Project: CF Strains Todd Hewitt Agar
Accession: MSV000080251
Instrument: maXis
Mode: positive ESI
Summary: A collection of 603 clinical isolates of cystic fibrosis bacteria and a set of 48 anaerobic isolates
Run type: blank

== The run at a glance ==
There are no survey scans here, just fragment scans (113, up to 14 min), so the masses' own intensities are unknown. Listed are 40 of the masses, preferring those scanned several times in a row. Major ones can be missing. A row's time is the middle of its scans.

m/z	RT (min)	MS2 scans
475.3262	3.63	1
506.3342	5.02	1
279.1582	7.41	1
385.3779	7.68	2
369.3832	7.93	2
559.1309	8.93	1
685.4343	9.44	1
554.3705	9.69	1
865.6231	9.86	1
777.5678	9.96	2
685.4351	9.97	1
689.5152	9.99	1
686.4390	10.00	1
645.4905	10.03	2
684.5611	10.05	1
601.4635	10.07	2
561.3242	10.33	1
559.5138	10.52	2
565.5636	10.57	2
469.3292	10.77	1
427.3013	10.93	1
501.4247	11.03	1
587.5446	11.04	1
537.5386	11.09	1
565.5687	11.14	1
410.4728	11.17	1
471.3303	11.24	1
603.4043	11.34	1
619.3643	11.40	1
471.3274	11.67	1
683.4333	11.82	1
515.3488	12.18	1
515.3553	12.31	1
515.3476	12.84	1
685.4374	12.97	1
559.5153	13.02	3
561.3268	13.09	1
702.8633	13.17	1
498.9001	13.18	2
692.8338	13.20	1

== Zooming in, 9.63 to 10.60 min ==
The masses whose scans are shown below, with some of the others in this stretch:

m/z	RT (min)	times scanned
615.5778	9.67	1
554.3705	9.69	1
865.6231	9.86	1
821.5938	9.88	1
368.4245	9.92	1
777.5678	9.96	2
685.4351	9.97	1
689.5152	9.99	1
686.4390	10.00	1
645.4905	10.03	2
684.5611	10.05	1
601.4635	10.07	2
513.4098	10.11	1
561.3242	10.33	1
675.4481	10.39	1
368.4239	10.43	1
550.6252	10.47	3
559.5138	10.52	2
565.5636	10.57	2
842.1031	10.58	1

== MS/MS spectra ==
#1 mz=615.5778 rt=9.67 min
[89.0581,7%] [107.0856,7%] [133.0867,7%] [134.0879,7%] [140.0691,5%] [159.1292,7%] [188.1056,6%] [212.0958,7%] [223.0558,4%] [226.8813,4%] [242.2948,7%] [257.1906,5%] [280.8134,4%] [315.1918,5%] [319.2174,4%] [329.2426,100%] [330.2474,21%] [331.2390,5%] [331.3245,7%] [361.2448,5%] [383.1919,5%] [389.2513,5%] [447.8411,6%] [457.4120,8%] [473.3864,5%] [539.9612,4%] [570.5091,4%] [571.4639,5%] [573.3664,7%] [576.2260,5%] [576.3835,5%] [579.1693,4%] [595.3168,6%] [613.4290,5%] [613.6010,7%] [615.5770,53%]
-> Fragments with one fitting formula: 107.0856 C8H11+, 89.0581 C4H9O2+.

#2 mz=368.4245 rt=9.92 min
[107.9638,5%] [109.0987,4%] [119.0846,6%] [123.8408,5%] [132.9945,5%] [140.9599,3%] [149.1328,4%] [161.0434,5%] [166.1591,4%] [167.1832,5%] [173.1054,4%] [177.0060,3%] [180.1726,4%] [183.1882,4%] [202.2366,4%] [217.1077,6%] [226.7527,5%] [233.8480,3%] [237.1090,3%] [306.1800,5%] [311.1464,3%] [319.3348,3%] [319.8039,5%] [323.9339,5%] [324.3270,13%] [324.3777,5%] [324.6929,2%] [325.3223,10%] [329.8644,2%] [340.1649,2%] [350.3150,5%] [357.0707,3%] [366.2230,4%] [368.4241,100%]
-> Ion formula probably C25H54N+. A better scan would help confirm this.

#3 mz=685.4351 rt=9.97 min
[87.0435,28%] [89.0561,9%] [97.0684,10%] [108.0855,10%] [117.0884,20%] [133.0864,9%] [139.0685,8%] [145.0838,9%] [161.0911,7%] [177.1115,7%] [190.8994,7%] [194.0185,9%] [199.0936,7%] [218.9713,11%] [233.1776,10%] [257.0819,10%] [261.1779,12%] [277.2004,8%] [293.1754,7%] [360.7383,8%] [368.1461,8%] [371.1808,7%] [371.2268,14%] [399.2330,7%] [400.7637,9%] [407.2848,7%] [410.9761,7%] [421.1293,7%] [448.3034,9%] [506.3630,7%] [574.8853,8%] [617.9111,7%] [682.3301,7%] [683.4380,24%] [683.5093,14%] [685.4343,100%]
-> The ion is C42H63NaO4P+. This ion alone may not settle the call.

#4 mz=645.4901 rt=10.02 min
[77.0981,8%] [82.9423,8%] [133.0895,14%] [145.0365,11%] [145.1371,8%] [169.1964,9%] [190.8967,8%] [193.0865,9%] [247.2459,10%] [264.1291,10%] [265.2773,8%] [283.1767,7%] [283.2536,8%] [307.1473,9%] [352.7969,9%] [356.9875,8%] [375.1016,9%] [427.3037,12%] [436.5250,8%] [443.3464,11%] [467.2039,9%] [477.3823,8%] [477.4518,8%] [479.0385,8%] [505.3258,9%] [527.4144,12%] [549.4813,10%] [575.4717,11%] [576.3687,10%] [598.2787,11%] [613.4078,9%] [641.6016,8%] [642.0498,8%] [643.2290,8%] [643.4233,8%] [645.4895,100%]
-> Ion formula probably C34H70NaO9+. This ion alone may not settle the call.

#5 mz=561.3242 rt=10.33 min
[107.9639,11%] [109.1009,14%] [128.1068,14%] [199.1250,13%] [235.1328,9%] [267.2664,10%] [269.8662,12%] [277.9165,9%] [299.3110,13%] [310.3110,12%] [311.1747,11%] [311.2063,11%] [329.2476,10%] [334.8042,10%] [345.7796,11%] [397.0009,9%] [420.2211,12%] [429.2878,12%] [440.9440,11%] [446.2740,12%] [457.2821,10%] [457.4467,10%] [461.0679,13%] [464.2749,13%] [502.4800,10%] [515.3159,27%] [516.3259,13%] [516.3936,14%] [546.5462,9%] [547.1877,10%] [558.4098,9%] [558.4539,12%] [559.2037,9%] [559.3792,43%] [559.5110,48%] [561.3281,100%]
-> Mass differences fit CH2O2 to 515.3159. Fragments with one fitting formula: 109.1009 C8H13+.

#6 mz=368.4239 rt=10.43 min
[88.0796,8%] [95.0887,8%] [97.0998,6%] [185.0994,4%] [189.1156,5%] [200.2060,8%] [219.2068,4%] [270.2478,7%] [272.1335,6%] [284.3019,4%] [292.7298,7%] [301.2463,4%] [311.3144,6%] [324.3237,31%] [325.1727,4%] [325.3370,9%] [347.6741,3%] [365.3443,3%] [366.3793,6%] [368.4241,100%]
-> Ion formula probably C25H54N+. A better scan would help confirm this.

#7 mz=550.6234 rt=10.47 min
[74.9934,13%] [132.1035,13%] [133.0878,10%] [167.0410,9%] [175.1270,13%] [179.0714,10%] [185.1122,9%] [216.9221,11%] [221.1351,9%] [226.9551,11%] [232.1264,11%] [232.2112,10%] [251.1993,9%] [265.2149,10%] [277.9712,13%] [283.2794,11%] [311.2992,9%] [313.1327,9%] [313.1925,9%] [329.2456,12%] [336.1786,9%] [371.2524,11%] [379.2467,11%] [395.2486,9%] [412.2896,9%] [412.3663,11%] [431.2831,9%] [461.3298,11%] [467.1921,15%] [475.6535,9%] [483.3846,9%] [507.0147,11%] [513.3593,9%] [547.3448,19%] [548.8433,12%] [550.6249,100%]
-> Ion formula probably C38H80N+. A better scan would help confirm this. Some main peaks are unassigned, so the spectrum may be mixed.

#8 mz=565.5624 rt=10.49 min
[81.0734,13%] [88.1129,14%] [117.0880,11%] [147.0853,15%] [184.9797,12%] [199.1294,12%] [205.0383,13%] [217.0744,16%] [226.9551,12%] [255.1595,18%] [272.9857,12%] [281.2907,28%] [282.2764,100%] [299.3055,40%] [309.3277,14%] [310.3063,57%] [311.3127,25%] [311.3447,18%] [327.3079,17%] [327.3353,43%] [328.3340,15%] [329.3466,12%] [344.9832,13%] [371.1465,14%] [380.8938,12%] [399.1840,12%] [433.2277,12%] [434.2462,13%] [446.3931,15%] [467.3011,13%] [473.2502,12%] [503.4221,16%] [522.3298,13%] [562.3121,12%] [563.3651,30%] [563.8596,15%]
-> The ion is C36H73N2O2+. A better scan would help confirm this. Some main peaks are unassigned, so the spectrum may be mixed.

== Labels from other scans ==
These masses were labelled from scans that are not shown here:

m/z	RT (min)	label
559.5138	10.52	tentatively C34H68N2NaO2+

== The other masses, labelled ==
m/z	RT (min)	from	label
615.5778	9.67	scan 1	unknown
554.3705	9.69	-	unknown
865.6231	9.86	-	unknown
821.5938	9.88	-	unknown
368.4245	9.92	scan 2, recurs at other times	tentatively C25H54N+ (perhaps background, or a peak's tail)
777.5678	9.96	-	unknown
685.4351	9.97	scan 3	probably C42H63NaO4P+
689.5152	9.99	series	probably an ethoxylated polymer, one of a series with steps of C2H4O
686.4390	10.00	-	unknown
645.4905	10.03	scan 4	tentatively C34H70NaO9+, in a PEG-type series, so probably a contaminant
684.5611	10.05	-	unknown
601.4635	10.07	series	probably an ethoxylated polymer, one of a series with steps of C2H4O
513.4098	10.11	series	probably an ethoxylated polymer, one of a series with steps of C2H4O
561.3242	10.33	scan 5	unknown
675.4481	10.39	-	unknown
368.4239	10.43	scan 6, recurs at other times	tentatively C25H54N+ (perhaps background, or a peak's tail)
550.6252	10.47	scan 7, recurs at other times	tentatively C38H80N+ (the spectrum may be mixed) (perhaps background, or a peak's tail)
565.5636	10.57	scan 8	probably C36H73N2O2+ (the spectrum may be mixed)
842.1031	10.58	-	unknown